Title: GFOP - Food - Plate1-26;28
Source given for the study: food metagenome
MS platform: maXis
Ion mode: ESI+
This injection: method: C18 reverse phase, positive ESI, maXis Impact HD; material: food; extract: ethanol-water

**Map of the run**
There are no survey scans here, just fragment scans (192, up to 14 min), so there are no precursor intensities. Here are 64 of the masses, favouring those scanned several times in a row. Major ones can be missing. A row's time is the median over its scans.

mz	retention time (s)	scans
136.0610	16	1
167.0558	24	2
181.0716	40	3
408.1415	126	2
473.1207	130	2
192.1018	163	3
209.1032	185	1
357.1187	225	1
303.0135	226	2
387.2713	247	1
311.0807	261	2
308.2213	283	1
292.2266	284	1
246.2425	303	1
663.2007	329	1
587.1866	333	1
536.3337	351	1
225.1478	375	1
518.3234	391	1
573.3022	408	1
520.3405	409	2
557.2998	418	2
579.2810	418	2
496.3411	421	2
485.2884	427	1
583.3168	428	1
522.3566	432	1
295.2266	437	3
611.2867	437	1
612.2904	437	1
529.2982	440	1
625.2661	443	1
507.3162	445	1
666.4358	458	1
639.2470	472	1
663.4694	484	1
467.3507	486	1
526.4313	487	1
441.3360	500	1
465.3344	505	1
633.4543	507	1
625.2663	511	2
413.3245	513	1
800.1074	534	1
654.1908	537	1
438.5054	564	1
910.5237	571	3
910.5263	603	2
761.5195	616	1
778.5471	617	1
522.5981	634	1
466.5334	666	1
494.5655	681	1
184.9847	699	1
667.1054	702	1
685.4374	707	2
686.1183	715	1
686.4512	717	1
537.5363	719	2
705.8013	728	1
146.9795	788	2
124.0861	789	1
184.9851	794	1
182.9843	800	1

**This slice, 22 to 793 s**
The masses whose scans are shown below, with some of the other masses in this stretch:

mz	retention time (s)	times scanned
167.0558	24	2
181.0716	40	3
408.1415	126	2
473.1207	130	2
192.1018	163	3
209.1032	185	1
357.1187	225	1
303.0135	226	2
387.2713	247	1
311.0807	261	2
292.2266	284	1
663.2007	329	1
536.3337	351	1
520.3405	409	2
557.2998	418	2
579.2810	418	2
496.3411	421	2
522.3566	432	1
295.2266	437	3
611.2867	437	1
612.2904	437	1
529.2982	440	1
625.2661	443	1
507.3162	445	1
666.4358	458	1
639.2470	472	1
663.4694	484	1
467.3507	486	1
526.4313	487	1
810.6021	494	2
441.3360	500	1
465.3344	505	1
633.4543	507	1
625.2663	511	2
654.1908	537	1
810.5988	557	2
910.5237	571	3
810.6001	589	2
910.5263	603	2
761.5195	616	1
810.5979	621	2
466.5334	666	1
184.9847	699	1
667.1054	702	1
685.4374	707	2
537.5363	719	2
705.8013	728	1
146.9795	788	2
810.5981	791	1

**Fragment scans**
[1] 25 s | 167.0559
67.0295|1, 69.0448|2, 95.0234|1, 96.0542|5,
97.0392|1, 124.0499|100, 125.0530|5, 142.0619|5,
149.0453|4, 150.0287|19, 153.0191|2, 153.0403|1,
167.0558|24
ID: Ion C6H7N4O2+, likely [M+H]+ of C6H6N4O2; structure open. (p = 1.00).
Peaks:
m/z 167.0558 C6H7N4O2+ precursor
m/z 150.0287 C6H4N3O2+
m/z 149.0453 C6H5N4O+
m/z 124.0499 C5H6N3O+
m/z 96.0542 C4H6N3+
Candidates for C6H6N4O2 [M+H]+, with the chance of each:
7-methylxanthine, Cn1cnc2nc(O)nc(O)c21 (12%)
Cn1c(O)nc(O)c2ncnc1-2 (in silico) (5%)
none of these (83%)

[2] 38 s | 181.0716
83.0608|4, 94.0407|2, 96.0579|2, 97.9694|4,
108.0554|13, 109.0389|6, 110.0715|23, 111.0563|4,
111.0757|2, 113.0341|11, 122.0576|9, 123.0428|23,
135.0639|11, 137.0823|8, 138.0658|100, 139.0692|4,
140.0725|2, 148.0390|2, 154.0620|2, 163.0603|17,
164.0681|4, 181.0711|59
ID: Theobromine, C7H8N4O2, [M+H]+, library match (level 2). SMILES Cn1cnc2c1c(=O)[nH]c(=O)n2C. Compound class: Imidazopyrimidines.
Peaks:
m/z 181.0711 C7H9N4O2+ precursor
m/z 163.0603 C7H7N4O+
m/z 138.0658 C6H8N3O+
m/z 137.0823 C6H9N4+
m/z 113.0341 C4H5N2O2+
m/z 110.0715 C5H8N3+
m/z 108.0554 C5H6N3+
m/z 83.0608 C4H7N2+

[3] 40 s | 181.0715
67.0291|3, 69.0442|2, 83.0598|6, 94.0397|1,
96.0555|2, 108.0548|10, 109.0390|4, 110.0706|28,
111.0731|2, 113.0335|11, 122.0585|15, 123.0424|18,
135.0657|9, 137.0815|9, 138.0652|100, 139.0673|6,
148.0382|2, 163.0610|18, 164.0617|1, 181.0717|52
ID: C7H8N4O2, seen as [M+H]+. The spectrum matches Theobromine, Cn1cnc2c1c(=O)[nH]c(=O)n2C (MSI level 2). Class: Organoheterocyclic compounds > Imidazopyrimidines.
Peaks:
m/z 181.0717 C7H9N4O2+ precursor
m/z 163.0610 C7H7N4O+
m/z 138.0652 C6H8N3O+
m/z 137.0815 C6H9N4+
m/z 135.0657 C6H7N4+
m/z 113.0335 C4H5N2O2+
m/z 110.0706 C5H8N3+
m/z 109.0390 C5H5N2O+
m/z 108.0548 C5H6N3+
m/z 83.0598 C4H7N2+
m/z 69.0442 C3H5N2+
m/z 67.0291 C3H3N2+

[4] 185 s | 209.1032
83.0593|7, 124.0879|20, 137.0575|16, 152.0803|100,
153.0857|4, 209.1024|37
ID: [M+H]+ of C9H12N4O2; best candidate, uncertain: 8-methylcaffeine, Cc1nc2c(c(=O)n(C)c(=O)n2C)n1C. (p = 0.65). Likely class: Imidazopyrimidines.
Peaks:
m/z 209.1024 C9H13N4O2+ precursor
m/z 152.0803 C7H10N3O+
m/z 83.0593 C4H7N2+
Candidates for C9H12N4O2 [M+H]+, with the chance of each:
8-methylcaffeine, Cc1nc2c(c(=O)n(C)c(=O)n2C)n1C (65%)
none of these (35%)

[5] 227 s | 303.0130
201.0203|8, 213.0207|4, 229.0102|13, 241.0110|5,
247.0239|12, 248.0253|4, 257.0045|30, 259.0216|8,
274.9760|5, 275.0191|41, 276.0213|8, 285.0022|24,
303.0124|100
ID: Neutral formula C14H6O8 ([M+H]+); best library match Ellagic acid, SMILES O=c1oc2c(O)c(O)cc3c(=O)oc4c(O)c(O)cc1c4c23. No standard was run, so an isomer is possible. Class: Tannins.
Peaks:
m/z 303.0124 C14H7O8+ precursor
m/z 275.0191 C13H7O7+
m/z 259.0216 C13H7O6+
m/z 247.0239 C12H7O6+

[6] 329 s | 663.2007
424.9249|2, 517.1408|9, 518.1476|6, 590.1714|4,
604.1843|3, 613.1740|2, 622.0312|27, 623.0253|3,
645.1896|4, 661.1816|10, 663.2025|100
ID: Neutral losses: H2O to 645.1896, C6H10O4 to 517.1408.

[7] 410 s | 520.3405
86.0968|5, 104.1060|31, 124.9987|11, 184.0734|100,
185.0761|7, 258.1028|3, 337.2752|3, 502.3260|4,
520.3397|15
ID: Lipid: LPC 18:2 (C26H50NO7P, [M+H]+). The chain is known only by its carbons and double bonds.
Peaks:
m/z 520.3397 C26H51NO7P+ precursor
m/z 502.3260 C26H49NO6P+
m/z 124.9987 C2H6O4P+
m/z 104.1060 C5H14NO+
m/z 86.0968 C5H12N+

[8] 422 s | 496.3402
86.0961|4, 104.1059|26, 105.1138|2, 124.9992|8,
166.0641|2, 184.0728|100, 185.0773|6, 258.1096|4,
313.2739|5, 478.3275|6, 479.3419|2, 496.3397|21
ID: LPC 16:0, C24H50NO7P, [M+H]+; lysophosphatidylcholine by its class-specific fragments. Branching and the place of the chain on the backbone are not determined.
Peaks:
m/z 496.3397 C24H51NO7P+ precursor
m/z 478.3275 C24H49NO6P+
m/z 313.2739 C19H37O3+
m/z 184.0728 C5H15NO4P+
m/z 124.9992 C2H6O4P+
m/z 104.1059 C5H14NO+
m/z 86.0961 C5H12N+

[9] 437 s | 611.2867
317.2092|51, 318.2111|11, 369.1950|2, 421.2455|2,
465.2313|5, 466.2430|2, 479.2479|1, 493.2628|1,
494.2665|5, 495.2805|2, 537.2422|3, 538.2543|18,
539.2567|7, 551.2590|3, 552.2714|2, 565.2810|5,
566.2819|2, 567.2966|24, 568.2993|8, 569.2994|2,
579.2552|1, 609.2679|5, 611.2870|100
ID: Tentative composition C35H39N4O6+. (p = 0.89). Likely class: Tetrapyrroles and derivatives.
Peaks:
m/z 611.2870 C35H39N4O6+ precursor
m/z 567.2966 C34H39N4O4+
m/z 565.2810 C34H37N4O4+
m/z 551.2590 C33H35N4O4+
m/z 538.2543 C34H36NO5+
m/z 494.2665 C33H36NO3+
m/z 465.2313 C34H29N2+
m/z 369.1950 C25H25N2O+
m/z 317.2092 C20H29O3+
Candidates for C35H38N4O6 [M+H]+, with the chance of each:
CCC1c2cc3[nH]c4c(c3C)C(=O)C(C(=O)O)c4c3nc(cc4[nH]c(cc(n2)C1C)c(C(C)=O)c4C)C(C)C3CCC(=O)OC (8%)
C=Cc1c(C)c2cc3nc(c(CC(=O)OC)c4nc(cc5[nH]c(cc1[nH]2)c(C)c5CC)C(C)=C4C(=O)O)C(CCC(=O)O)C3C (7%)
C=CC1=C(C)C(C=c2[nH]c(=Cc3[nH]c(C=C4NC(=O)C(C)=C4C=C)c(C)c3CCC(=O)OC)c(CCC(=O)OC)c2C)=NC1=O (6%)
none of these (79%)

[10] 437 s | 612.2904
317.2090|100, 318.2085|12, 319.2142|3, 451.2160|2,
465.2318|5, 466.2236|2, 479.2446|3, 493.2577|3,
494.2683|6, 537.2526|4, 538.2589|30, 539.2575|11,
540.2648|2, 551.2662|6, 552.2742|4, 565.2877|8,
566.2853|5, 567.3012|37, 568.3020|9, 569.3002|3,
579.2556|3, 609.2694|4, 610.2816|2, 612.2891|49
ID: Tentative composition C35H39N4O6+. (p = 0.84) Likely class: Tetrapyrroles and derivatives. What was isolated is the M+1 isotope of that ion.

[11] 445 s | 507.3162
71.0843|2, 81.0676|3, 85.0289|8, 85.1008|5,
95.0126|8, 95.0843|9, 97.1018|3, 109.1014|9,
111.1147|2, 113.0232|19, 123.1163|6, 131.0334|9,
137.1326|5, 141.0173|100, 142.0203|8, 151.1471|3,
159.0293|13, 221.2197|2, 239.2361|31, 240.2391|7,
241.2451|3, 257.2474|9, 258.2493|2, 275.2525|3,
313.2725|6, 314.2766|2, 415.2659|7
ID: Low-mass fragments fit 123.1163 C9H15+, 113.0232 C5H5O3+, 109.1014 C8H13+, 95.0126 C5H3O2+, 85.1008 C6H13+, 85.0289 C4H5O2+.

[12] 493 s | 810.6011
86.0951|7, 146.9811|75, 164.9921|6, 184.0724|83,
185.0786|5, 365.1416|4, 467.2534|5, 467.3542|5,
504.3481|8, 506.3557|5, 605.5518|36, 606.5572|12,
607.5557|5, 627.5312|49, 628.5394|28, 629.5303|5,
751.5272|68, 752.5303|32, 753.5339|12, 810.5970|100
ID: The ion is C44H86NNaO8P+. A better scan would help confirm this. (p = 0.92).
Peaks:
m/z 810.5970 C44H86NNaO8P+ precursor
m/z 467.2534 C23H41NaO6P+
m/z 164.9921 C2H7NaO5P+
m/z 146.9811 C2H5NaO4P+
m/z 86.0951 C5H12N+

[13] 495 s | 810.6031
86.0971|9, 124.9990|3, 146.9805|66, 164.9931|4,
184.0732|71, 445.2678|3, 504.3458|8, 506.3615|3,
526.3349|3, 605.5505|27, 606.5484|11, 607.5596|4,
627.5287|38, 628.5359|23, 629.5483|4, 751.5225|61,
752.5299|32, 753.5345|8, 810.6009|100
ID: The ion is C44H86NNaO8P+. (p = 0.95). Likely class: Glycerophospholipids.
Peaks:
m/z 810.6009 C44H86NNaO8P+ precursor
m/z 751.5225 C41H77NaO8P+
m/z 506.3615 C26H53NO6P+
m/z 146.9805 C2H5NaO4P+
m/z 86.0971 C5H12N+

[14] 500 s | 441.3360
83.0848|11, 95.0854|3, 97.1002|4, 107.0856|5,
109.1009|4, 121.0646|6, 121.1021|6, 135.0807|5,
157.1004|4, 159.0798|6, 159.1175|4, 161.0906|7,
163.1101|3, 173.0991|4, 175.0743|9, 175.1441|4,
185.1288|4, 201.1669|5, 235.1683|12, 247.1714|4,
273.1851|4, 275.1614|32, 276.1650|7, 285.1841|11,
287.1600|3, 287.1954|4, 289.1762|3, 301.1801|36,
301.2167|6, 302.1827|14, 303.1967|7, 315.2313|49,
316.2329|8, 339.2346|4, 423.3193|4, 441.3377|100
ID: Tentative composition C29H45O3+. (p = 0.85).
Peaks:
m/z 441.3377 C29H45O3+ precursor
m/z 315.2313 C21H31O2+
m/z 301.2167 C20H29O2+
m/z 301.1801 C19H25O3+
m/z 289.1762 C18H25O3+
m/z 285.1841 C19H25O2+
m/z 275.1614 C17H23O3+
m/z 273.1851 C18H25O2+
m/z 235.1683 C15H23O2+
m/z 175.0743 C11H11O2+
m/z 163.1101 C11H15O+
m/z 159.0798 C11H11O+
m/z 157.1004 C12H13+
m/z 135.0807 C9H11O+
m/z 121.0646 C8H9O+
m/z 109.1009 C8H13+
m/z 107.0856 C8H11+
m/z 97.1002 C7H13+
m/z 95.0854 C7H11+
m/z 83.0848 C6H11+

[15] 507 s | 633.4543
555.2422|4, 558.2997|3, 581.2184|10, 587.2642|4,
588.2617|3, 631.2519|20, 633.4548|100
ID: Tentative composition C32H66NaO10+. Another ion of the same compound would help confirm this.

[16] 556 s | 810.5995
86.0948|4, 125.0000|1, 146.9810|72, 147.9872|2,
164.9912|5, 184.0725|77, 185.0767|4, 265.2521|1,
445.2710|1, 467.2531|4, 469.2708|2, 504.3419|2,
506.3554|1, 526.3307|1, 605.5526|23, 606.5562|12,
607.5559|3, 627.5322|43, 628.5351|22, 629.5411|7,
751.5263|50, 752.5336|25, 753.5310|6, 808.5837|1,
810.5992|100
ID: The ion is C44H86NNaO8P+. (p = 0.95). Likely class: Glycerophospholipids.
Peaks:
m/z 810.5992 C44H86NNaO8P+ precursor
m/z 751.5263 C41H77NaO8P+
m/z 467.2531 C23H41NaO6P+
m/z 164.9912 C2H7NaO5P+
m/z 146.9810 C2H5NaO4P+
m/z 86.0948 C5H12N+

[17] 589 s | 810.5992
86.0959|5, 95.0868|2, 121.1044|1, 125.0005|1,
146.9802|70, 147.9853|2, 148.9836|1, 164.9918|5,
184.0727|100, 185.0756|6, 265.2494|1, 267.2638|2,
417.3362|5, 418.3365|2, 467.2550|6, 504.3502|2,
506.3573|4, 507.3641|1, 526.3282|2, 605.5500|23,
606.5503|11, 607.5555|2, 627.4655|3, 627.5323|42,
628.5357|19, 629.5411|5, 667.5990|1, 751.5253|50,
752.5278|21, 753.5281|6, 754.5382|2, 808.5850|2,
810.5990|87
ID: The ion is C44H86NNaO8P+. (p = 0.95). Likely class: Glycerophospholipids.
Peaks:
m/z 810.5990 C44H86NNaO8P+ precursor
m/z 751.5253 C41H77NaO8P+
m/z 417.3362 C27H45O3+
m/z 164.9918 C2H7NaO5P+
m/z 146.9802 C2H5NaO4P+
m/z 86.0959 C5H12N+

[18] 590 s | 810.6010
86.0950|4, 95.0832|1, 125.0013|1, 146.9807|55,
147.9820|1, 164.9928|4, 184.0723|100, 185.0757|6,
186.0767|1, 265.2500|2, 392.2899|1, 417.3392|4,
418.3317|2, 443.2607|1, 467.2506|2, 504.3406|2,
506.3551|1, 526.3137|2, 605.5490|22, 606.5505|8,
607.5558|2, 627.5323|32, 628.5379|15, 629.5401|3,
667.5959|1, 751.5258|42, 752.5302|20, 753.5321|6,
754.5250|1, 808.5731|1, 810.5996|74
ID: The ion is C44H86NNaO8P+. (p = 0.95). Likely class: Glycerophospholipids.
Peaks:
m/z 810.5996 C44H86NNaO8P+ precursor
m/z 751.5258 C41H77NaO8P+
m/z 146.9807 C2H5NaO4P+
m/z 86.0950 C5H12N+

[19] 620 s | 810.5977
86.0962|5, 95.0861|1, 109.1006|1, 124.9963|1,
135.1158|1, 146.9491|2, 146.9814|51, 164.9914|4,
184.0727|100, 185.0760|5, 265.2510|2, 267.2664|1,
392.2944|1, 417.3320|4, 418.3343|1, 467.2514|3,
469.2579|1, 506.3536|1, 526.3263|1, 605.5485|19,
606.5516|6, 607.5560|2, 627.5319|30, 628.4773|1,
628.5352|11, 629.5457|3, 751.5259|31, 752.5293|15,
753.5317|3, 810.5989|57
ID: The ion is C44H86NNaO8P+. (p = 0.95). Likely class: Glycerophospholipids.
Peaks:
m/z 810.5989 C44H86NNaO8P+ precursor
m/z 751.5259 C41H77NaO8P+
m/z 146.9814 C2H5NaO4P+
m/z 86.0962 C5H12N+

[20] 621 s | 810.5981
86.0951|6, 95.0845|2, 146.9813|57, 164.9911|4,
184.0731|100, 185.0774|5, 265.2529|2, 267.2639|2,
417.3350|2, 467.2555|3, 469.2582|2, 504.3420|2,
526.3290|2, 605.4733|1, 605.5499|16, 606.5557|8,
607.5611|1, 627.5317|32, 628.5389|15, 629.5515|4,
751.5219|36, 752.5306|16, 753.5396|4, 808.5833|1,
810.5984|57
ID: The ion is C44H86NNaO8P+. (p = 0.95). Likely class: Glycerophospholipids.
Peaks:
m/z 810.5984 C44H86NNaO8P+ precursor
m/z 753.5396 C41H79NaO8P+
m/z 751.5219 C41H77NaO8P+
m/z 629.5515 C41H73O4+
m/z 164.9911 C2H7NaO5P+
m/z 146.9813 C2H5NaO4P+
m/z 86.0951 C5H12N+

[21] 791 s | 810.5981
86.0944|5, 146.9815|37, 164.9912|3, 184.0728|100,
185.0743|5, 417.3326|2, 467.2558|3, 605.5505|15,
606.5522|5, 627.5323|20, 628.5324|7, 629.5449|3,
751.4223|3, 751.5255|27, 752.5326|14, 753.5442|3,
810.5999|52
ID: The ion is C44H86NNaO8P+. (p = 0.95). Likely class: Glycerophospholipids.
Peaks:
m/z 810.5999 C44H86NNaO8P+ precursor
m/z 751.5255 C41H77NaO8P+
m/z 146.9815 C2H5NaO4P+

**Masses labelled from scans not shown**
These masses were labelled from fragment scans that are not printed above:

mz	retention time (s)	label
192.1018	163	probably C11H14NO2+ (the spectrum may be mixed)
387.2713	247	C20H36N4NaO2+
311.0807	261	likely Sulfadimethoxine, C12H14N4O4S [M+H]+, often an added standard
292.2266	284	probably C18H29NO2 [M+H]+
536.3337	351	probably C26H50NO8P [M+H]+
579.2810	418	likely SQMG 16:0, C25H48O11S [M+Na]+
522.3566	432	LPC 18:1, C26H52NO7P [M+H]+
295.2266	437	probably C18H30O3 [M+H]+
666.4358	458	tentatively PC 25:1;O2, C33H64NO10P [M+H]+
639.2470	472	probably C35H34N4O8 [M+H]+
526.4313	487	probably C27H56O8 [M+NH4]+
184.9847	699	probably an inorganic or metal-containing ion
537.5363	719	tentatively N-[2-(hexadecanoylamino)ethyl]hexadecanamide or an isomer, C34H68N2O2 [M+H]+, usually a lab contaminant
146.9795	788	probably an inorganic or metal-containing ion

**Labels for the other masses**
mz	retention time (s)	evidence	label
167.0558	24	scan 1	probably C6H6N4O2 [M+H]+
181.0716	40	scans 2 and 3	putatively Theobromine, C7H8N4O2 [M+H]+
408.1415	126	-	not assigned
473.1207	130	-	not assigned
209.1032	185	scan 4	tentatively 8-methylcaffeine, C9H12N4O2 [M+H]+
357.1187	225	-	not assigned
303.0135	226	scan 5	putatively Ellagic acid, C14H6O8 [M+H]+
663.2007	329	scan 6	not assigned
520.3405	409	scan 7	LPC 18:2, C26H50NO7P [M+H]+
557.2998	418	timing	probably [M+H]+ of the molecule that gives 579.2810 (likely SQMG 16:0)
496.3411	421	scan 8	LPC 16:0, C24H50NO7P [M+H]+
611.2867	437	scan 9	tentatively C35H39N4O6+
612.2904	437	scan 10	perhaps an isotope peak of C35H39N4O6+
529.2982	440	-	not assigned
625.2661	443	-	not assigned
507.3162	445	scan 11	not assigned
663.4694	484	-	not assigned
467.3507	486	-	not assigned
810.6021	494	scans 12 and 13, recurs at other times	probably C44H86NNaO8P+ (perhaps background, or a peak's tail)
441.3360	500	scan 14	tentatively C29H45O3+
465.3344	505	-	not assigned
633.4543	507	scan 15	tentatively C32H66NaO10+
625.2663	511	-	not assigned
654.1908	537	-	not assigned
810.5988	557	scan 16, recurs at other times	C44H86NNaO8P+ (perhaps background, or a peak's tail)
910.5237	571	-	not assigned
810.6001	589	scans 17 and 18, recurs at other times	C44H86NNaO8P+ (perhaps background, or a peak's tail)
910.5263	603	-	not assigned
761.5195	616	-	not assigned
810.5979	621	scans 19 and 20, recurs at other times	C44H86NNaO8P+ (perhaps background, or a peak's tail)
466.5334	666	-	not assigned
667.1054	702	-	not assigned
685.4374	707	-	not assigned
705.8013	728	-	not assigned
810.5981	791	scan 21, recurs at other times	C44H86NNaO8P+ (perhaps background, or a peak's tail)

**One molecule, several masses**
- At 418 s, 2 masses probably come from one molecule, likely SQMG 16:0 (C25H48O11S): 579.2810 [M+Na]+ and 557.2998 [M+H]+.